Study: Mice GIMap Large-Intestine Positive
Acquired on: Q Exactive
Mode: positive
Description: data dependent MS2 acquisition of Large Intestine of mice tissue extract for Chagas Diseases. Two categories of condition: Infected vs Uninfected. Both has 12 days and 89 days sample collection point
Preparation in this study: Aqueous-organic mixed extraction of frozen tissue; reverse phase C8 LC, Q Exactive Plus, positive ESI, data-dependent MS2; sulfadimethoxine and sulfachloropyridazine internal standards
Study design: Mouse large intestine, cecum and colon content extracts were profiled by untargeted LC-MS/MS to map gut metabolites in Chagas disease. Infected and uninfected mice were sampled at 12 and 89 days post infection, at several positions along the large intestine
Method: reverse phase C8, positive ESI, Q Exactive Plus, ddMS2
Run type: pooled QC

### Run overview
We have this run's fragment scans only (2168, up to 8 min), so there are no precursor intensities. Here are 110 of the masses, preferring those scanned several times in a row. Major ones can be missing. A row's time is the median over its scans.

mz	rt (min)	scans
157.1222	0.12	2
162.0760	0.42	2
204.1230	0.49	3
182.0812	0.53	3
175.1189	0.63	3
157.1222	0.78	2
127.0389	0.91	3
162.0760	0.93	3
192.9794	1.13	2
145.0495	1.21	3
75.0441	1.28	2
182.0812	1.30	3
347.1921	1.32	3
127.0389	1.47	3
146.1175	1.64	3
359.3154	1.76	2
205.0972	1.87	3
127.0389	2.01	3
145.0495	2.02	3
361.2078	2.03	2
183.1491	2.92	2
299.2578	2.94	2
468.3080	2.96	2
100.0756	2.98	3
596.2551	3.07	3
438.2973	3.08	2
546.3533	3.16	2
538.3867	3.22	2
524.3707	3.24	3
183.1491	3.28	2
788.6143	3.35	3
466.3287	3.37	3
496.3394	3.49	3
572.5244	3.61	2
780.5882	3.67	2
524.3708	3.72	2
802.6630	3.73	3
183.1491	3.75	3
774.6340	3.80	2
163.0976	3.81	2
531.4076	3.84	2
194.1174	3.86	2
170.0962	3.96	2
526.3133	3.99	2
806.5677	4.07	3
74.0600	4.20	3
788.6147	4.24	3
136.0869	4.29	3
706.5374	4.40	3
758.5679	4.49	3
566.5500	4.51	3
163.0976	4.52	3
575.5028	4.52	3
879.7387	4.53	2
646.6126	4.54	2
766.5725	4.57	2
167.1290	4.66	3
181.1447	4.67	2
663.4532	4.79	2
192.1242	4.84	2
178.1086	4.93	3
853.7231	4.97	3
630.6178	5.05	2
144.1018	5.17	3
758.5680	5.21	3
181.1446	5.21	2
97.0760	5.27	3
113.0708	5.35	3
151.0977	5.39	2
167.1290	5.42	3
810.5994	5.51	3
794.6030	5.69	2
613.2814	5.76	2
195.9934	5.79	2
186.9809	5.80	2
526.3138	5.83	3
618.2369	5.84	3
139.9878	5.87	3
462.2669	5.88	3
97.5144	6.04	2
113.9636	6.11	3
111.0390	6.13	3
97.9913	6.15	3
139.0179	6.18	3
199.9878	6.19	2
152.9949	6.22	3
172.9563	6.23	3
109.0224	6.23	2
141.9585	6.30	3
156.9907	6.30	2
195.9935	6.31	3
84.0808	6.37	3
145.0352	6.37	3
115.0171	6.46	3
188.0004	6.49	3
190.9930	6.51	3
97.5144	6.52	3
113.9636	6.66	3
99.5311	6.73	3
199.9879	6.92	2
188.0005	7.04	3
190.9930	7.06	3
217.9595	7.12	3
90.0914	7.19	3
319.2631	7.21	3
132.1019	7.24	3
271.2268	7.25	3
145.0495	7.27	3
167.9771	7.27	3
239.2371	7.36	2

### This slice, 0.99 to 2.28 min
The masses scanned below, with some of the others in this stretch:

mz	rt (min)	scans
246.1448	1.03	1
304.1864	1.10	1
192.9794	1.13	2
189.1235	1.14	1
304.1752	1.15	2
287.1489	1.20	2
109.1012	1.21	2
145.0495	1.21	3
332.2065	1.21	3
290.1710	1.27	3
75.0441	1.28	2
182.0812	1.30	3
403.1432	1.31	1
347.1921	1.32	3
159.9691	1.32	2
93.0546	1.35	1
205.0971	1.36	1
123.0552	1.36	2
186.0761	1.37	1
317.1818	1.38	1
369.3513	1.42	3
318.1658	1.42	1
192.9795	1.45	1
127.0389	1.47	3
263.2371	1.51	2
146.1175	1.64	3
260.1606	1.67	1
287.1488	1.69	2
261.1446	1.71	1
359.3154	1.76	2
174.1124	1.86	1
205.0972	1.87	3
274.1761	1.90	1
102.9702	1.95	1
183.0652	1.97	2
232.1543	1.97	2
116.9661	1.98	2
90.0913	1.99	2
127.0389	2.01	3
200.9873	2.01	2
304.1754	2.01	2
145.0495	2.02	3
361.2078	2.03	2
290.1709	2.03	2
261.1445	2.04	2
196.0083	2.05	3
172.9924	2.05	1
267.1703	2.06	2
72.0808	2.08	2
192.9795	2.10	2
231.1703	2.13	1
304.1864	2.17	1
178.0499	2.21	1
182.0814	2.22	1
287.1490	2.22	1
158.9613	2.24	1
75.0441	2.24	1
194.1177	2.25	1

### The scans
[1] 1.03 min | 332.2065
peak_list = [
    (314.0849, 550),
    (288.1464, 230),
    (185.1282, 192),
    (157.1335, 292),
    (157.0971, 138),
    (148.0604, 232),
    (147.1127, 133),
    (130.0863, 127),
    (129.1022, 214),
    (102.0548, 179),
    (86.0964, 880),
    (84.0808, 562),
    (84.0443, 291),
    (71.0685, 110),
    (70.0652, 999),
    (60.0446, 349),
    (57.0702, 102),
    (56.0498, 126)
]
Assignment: Likely formula C16H29NO6 ([M+H]+, ion C16H30NO6+). A better scan would help confirm this.
Annotated peaks: 56.0498 C3H6N+ | 57.0702 C4H9+ | 60.0446 C2H6NO+ | 70.0652 C4H8N+ | 84.0443 C4H6NO+ | 84.0808 C5H10N+ | 86.0964 C5H12N+ | 102.0548 C4H8NO2+ | 130.0863 C6H12NO2+ | 148.0604 C5H10NO4+
Chance of each structure for C16H29NO6 [M+H]+: 3-hydroxyundecanoyl glutamic acid, CCCCCCCCC(O)CC(=O)NC(CCC(=O)O)C(=O)O (in silico) (0.12) | other (0.88)

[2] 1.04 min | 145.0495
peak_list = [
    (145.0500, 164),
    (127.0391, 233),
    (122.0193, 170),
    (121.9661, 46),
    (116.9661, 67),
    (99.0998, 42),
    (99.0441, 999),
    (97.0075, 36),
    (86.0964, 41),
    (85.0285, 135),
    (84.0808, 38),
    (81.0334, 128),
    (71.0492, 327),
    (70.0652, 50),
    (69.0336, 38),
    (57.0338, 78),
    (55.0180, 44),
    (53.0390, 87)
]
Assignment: Composition C6H9O4+; not identified further.
Annotated peaks: 53.0390 C4H5+ | 55.0180 C3H3O+ | 57.0338 C3H5O+ | 71.0492 C4H7O+ | 81.0334 C5H5O+ | 85.0285 C4H5O2+ | 99.0441 C5H7O2+ | 127.0391 C6H7O3+ | 145.0500 precursor

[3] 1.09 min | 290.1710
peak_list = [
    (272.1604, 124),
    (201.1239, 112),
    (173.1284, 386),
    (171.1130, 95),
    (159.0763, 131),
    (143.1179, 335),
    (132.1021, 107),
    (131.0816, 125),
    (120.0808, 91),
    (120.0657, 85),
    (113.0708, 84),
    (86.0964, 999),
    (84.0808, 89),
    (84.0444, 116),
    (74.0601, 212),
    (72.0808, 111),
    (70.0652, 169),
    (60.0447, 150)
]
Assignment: Likely formula C12H23N3O5 ([M+H]+, ion C12H24N3O5+).
Annotated peaks: 60.0447 C2H6NO+ | 70.0652 C4H8N+ | 72.0808 C4H10N+ | 74.0601 C3H8NO+ | 84.0444 C4H6NO+ | 84.0808 C5H10N+ | 86.0964 C5H12N+ | 113.0708 C5H9N2O+ | 120.0657 C4H10NO3+ | 120.0808 C8H10N+ | 131.0816 C5H11N2O2+ | 132.1021 C6H14NO2+ | 143.1179 C7H15N2O+ | 159.0763 C6H11N2O3+ | 171.1130 C8H15N2O2+ | 173.1284 C8H17N2O2+ | 201.1239 C9H17N2O3+ | 272.1604 C12H22N3O4+

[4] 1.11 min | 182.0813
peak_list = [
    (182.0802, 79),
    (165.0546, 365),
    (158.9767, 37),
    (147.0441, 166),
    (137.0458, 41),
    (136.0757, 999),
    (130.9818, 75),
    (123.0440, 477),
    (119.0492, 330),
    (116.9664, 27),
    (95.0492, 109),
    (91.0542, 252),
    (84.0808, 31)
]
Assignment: Putatively Tyrosine (C9H11NO3, [M+H]+): NC(Cc1ccc(O)cc1)C(=O)O.
Annotated peaks: 91.0542 C7H7+ | 95.0492 C6H7O+ | 119.0492 C8H7O+ | 123.0440 C7H7O2+ | 136.0757 C8H10NO+ | 147.0441 C9H7O2+ | 165.0546 C9H9O3+ | 182.0802 precursor

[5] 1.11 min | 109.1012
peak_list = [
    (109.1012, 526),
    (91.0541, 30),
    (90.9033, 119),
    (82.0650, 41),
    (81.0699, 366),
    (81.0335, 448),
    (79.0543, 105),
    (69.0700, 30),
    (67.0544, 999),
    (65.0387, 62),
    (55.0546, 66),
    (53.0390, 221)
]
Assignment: Composition C8H13+; not identified further. Possibly formed in the source.
Annotated peaks: 53.0390 C4H5+ | 55.0546 C4H7+ | 65.0387 C5H5+ | 67.0544 C5H7+ | 79.0543 C6H7+ | 81.0699 C6H9+ | 109.1012 precursor

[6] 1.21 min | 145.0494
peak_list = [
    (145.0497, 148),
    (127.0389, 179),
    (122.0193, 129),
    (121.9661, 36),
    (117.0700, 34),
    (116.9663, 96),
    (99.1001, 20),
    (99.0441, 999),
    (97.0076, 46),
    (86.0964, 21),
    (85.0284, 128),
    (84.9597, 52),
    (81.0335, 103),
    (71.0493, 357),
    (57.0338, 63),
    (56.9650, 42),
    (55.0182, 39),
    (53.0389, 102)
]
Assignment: Composition C6H9O4+; not identified further.
Annotated peaks: 53.0389 C4H5+ | 57.0338 C3H5O+ | 71.0493 C4H7O+ | 81.0335 C5H5O+ | 85.0284 C4H5O2+ | 99.0441 C5H7O2+ | 127.0389 C6H7O3+ | 145.0497 precursor

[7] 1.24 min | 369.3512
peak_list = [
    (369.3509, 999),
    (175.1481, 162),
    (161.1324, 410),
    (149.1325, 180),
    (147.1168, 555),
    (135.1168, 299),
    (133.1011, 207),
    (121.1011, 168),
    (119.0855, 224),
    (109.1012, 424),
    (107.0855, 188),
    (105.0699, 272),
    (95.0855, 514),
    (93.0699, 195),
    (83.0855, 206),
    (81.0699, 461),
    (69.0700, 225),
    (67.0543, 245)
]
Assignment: Precursor ion composition C27H45+; no structure assigned.
Annotated peaks: 67.0543 C5H7+ | 69.0700 C5H9+ | 81.0699 C6H9+ | 83.0855 C6H11+ | 93.0699 C7H9+ | 95.0855 C7H11+ | 105.0699 C8H9+ | 107.0855 C8H11+ | 109.1012 C8H13+ | 119.0855 C9H11+ | 121.1011 C9H13+ | 133.1011 C10H13+ | 135.1168 C10H15+ | 147.1168 C11H15+ | 149.1325 C11H17+ | 161.1324 C12H17+ | 175.1481 C13H19+ | 369.3509 precursor

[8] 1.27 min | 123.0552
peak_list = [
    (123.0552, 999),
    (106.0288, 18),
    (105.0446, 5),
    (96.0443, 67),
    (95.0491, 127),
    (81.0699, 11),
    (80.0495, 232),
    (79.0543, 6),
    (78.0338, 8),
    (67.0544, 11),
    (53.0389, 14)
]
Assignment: Tentative: Nicotinamide (C6H6N2O, [M+H]+), NC(=O)c1cccnc1, or a close isomer. Could also be Isonicotinamide (NC(=O)c1ccncc1).
Annotated peaks: 53.0389 C4H5+ | 78.0338 C5H4N+ | 80.0495 C5H6N+ | 96.0443 C5H6NO+ | 105.0446 C6H5N2+ | 106.0288 C6H4NO+ | 123.0552 precursor

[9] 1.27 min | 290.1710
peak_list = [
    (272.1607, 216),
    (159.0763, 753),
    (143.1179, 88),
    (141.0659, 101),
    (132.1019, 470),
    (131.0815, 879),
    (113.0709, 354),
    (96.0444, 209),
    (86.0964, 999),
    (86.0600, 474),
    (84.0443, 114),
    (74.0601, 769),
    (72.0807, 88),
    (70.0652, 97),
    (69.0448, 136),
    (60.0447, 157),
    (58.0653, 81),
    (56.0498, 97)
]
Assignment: Likely formula C12H23N3O5 ([M+H]+, ion C12H24N3O5+). Likely class: Carboxylic acids and derivatives.
Annotated peaks: 56.0498 C3H6N+ | 58.0653 C3H8N+ | 60.0447 C2H6NO+ | 69.0448 C3H5N2+ | 70.0652 C4H8N+ | 72.0807 C4H10N+ | 74.0601 C3H8NO+ | 84.0443 C4H6NO+ | 86.0600 C4H8NO+ | 86.0964 C5H12N+ | 96.0444 C5H6NO+ | 113.0709 C5H9N2O+ | 131.0815 C5H11N2O2+ | 132.1019 C6H14NO2+ | 141.0659 C6H9N2O2+ | 143.1179 C7H15N2O+ | 159.0763 C6H11N2O3+ | 272.1607 C12H22N3O4+
Chance of each structure for C12H23N3O5 [M+H]+: Gly-Thr-Leu, CC(C)CC(NC(=O)C(NC(=O)CN)C(C)O)C(=O)O (0.15) | Gly-Thr-Ile, CCC(C)C(NC(=O)C(NC(=O)CN)C(C)O)C(=O)O (0.03) | other (0.82)

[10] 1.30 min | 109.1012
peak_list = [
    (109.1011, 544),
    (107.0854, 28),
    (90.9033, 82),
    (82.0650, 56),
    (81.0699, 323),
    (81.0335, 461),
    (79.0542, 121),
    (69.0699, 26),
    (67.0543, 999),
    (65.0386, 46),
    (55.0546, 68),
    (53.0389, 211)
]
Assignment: Composition C8H13+; not identified further.
Annotated peaks: 53.0389 C4H5+ | 55.0546 C4H7+ | 65.0386 C5H5+ | 67.0543 C5H7+ | 79.0542 C6H7+ | 81.0699 C6H9+ | 109.1011 precursor

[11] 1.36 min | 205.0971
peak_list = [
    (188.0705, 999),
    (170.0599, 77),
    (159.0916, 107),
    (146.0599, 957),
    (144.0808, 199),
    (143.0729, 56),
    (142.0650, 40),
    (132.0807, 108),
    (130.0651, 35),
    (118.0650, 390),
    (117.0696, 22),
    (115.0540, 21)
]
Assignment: Level 2: Tryptophan | C11H12N2O2 | [M+H]+ | NC(Cc1c[nH]c2ccccc12)C(=O)O. (Indoles and derivatives).
Annotated peaks: 115.0540 C9H7+ | 117.0696 C9H9+ | 118.0650 C8H8N+ | 130.0651 C9H8N+ indolylmethyl (quinolinium) | 132.0807 C9H10N+ | 142.0650 C10H8N+ | 144.0808 C10H10N+ | 146.0599 C9H8NO+ | 159.0916 C10H11N2+ tryptophan immonium | 170.0599 C11H8NO+ | 188.0705 C11H10NO2+

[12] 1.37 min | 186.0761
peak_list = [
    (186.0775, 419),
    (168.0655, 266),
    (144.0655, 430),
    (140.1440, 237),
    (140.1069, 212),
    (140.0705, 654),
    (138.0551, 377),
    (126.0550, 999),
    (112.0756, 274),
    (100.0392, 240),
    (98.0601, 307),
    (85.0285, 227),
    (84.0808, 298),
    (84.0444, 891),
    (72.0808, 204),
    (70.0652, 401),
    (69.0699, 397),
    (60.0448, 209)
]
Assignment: Composition C8H12NO4+; not identified further.
Annotated peaks: 60.0448 C2H6NO+ | 69.0699 C5H9+ | 70.0652 C4H8N+ | 72.0808 C4H10N+ | 84.0444 C4H6NO+ | 84.0808 C5H10N+ | 85.0285 C4H5O2+ | 98.0601 C5H8NO+ | 100.0392 C4H6NO2+ | 112.0756 C6H10NO+ | 126.0550 C6H8NO2+ | 138.0551 C7H8NO2+ | 140.0705 C7H10NO2+ | 144.0655 C6H10NO3+ | 168.0655 C8H10NO3+ | 186.0775 precursor
Chance of each structure: CC(=O)NC1C2OCC(O2)C(O)C1O as [M+H-H2O]+ (0.08) | N-Acetyl-D-Mannosamine, CC(=O)NC(C=O)C(O)C(O)C(O)CO as [M+H-2H2O]+ (0.03) | other (0.89)

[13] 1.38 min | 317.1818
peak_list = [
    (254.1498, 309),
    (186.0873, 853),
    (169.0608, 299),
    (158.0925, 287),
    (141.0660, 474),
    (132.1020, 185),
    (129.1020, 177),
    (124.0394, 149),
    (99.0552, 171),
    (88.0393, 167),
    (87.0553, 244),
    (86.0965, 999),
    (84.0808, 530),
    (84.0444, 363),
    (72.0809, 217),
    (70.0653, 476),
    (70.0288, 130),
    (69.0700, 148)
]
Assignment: Likely formula C13H24N4O5 ([M+H]+, ion C13H25N4O5+).
Annotated peaks: 69.0700 C5H9+ | 70.0288 C3H4NO+ | 70.0653 C4H8N+ | 72.0809 C4H10N+ | 84.0444 C4H6NO+ | 84.0808 C5H10N+ | 86.0965 C5H12N+ | 87.0553 C3H7N2O+ | 88.0393 C3H6NO2+ | 99.0552 C4H7N2O+ | 124.0394 C6H6NO2+ | 129.1020 C6H13N2O+ | 132.1020 C6H14NO2+ | 141.0660 C6H9N2O2+ | 158.0925 C6H12N3O2+ | 169.0608 C7H9N2O3+ | 186.0873 C7H12N3O3+ | 254.1498 C12H20N3O3+

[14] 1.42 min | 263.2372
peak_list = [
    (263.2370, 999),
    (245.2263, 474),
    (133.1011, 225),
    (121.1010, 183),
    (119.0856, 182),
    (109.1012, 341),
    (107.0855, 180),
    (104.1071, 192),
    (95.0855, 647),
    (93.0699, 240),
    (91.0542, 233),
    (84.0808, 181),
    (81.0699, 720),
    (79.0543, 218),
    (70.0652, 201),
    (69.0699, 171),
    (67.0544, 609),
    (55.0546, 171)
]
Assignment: Formula only (level 4): ion C18H31O+; adduct uncertain.
Annotated peaks: 55.0546 C4H7+ | 67.0544 C5H7+ | 69.0699 C5H9+ | 79.0543 C6H7+ | 81.0699 C6H9+ | 91.0542 C7H7+ | 93.0699 C7H9+ | 95.0855 C7H11+ | 107.0855 C8H11+ | 109.1012 C8H13+ | 119.0856 C9H11+ | 121.1010 C9H13+ | 133.1011 C10H13+ | 245.2263 C18H29+ | 263.2370 precursor

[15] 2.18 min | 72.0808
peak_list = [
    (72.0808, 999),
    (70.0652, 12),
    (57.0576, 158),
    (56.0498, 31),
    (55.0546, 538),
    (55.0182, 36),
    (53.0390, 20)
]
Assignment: Composition C4H10N+; not identified further.
Annotated peaks: 55.0546 C4H7+ | 56.0498 C3H6N+ | 72.0808 precursor

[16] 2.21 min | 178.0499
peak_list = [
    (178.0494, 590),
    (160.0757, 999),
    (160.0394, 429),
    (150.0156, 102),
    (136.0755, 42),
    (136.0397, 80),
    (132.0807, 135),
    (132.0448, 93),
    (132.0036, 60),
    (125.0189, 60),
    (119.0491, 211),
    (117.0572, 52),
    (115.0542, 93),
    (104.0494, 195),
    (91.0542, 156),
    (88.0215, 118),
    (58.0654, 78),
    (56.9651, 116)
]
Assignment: Composition C9H8NO3+; not identified further.

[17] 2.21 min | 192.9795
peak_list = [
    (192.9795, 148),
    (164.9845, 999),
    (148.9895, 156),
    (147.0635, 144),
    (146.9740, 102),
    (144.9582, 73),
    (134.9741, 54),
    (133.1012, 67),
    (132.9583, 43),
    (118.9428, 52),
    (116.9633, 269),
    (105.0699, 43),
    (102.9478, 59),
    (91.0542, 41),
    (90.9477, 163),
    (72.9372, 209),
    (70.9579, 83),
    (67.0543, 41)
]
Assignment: Reads as iron adduct ion (FeC4H9O5+).

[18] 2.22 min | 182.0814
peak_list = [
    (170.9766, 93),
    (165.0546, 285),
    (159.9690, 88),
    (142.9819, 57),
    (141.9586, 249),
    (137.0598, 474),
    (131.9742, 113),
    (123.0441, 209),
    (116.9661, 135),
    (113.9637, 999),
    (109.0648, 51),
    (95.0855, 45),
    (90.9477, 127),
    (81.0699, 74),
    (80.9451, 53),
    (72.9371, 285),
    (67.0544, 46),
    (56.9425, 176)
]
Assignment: Ion formula probably C9H12NO3+. A better scan would help confirm this. Much of the strong signal is not assigned to this ion.

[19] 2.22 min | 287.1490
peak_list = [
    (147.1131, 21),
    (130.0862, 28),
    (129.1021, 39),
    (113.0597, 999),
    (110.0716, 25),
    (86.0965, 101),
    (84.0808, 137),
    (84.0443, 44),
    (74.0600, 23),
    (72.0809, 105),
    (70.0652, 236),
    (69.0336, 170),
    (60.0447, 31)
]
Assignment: Ranked ion formulas (unconfirmed): C15H19N4O2+ 0.18. By mass alone: 113.0597 C6H9O2+, 86.0965 C5H12N+, 84.0808 C5H10N+, 72.0809 C4H10N+, 70.0652 C4H8N+, 69.0336 C4H5O+. Possible markers: 70.0652 (proline immonium).

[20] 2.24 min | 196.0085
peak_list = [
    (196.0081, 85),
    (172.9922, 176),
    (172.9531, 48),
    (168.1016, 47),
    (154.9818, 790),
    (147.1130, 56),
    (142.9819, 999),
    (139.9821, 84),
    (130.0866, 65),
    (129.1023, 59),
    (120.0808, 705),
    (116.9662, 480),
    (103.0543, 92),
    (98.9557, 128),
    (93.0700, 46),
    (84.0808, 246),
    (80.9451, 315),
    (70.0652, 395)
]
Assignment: Likely metal adduct ion.

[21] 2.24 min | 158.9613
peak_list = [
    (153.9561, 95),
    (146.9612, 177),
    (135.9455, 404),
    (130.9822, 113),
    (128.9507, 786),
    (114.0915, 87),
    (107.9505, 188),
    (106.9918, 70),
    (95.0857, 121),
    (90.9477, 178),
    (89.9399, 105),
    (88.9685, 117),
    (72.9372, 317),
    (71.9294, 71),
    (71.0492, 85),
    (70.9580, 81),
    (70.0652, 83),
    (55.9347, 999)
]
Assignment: Likely salt cluster ion.

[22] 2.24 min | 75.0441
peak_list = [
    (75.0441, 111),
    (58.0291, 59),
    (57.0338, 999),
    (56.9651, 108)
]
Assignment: Likely formula C3H6O2 ([M+H]+, ion C3H7O2+).
Annotated peaks: 57.0338 C3H5O+ | 75.0441 precursor
Chance of each structure: propionate, CCC(=O)O as [M+H]+ (0.21) | Reuterin, O=CCCO as [M+H]+ (0.13) | Hydroxyacetone, CC(=O)CO as [M+H]+ (0.11) | Glycerol, OCC(O)CO as [M+H-H2O]+ (0.05) | other (0.50)

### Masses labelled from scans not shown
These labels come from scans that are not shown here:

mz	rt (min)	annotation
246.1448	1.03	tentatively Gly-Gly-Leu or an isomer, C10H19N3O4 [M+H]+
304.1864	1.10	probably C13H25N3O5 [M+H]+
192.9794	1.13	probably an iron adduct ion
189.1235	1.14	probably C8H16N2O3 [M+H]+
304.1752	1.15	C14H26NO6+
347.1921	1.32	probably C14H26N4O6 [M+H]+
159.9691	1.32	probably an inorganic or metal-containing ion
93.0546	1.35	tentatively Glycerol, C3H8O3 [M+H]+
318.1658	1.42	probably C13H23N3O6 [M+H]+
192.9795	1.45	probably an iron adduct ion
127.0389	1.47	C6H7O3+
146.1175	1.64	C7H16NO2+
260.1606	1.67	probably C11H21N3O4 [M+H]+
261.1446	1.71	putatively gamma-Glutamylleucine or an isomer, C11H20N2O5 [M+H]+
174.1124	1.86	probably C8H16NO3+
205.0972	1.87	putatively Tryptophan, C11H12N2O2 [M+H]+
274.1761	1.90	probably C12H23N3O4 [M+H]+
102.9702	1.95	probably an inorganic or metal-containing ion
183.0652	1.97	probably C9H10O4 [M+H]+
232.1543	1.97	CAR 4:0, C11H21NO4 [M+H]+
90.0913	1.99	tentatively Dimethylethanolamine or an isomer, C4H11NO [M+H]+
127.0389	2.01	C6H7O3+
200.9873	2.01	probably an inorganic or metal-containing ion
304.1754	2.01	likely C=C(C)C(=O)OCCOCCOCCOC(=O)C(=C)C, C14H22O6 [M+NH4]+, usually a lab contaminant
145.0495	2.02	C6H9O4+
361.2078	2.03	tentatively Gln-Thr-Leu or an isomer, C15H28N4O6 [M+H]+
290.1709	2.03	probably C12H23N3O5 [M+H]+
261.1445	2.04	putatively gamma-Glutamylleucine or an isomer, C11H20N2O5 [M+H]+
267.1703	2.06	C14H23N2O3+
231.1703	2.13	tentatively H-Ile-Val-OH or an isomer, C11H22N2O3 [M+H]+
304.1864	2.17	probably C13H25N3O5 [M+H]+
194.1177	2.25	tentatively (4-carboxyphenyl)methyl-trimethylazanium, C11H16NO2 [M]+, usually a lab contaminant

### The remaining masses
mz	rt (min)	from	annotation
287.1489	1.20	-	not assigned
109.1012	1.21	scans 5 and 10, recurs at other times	C8H13+ (perhaps background, or a peak's tail)
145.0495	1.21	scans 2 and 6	C6H9O4+
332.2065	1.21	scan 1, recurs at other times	probably C16H29NO6 [M+H]+ (perhaps background, or a peak's tail)
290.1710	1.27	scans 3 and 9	probably C12H23N3O5 [M+H]+
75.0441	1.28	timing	probably [M+H-H2O]+ of the molecule that gives 93.0546 (tentatively Glycerol)
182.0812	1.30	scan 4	putatively Tyrosine, C9H11NO3 [M+H]+
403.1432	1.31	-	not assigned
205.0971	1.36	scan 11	putatively Tryptophan, C11H12N2O2 [M+H]+
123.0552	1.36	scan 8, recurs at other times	tentatively Nicotinamide or an isomer, C6H6N2O [M+H]+ (perhaps background, or a peak's tail)
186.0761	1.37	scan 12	C8H12NO4+
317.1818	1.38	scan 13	probably C13H24N4O5 [M+H]+
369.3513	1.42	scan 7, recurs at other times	C27H45+ (perhaps background, or a peak's tail)
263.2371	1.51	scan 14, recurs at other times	C18H31O+ (perhaps background, or a peak's tail)
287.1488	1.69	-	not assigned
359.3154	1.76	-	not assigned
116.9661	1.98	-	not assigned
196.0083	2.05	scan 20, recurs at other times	probably a metal adduct ion (perhaps background, or a peak's tail)
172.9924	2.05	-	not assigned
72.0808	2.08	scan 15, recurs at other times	C4H10N+ (perhaps background, or a peak's tail)
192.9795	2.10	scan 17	probably an iron adduct ion
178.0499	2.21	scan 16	probably C9H8NO3+
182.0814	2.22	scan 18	tentatively C9H12NO3+ (the spectrum may be mixed)
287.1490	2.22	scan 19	not assigned
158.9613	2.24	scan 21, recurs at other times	probably a salt cluster ion (perhaps background, or a peak's tail)
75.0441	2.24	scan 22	probably C3H6O2 [M+H]+

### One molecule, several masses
- At 1.35 min, 2 masses probably come from one molecule, tentatively Glycerol (C3H8O3): 93.0546 [M+H]+ and 75.0441 [M+H-H2O]+.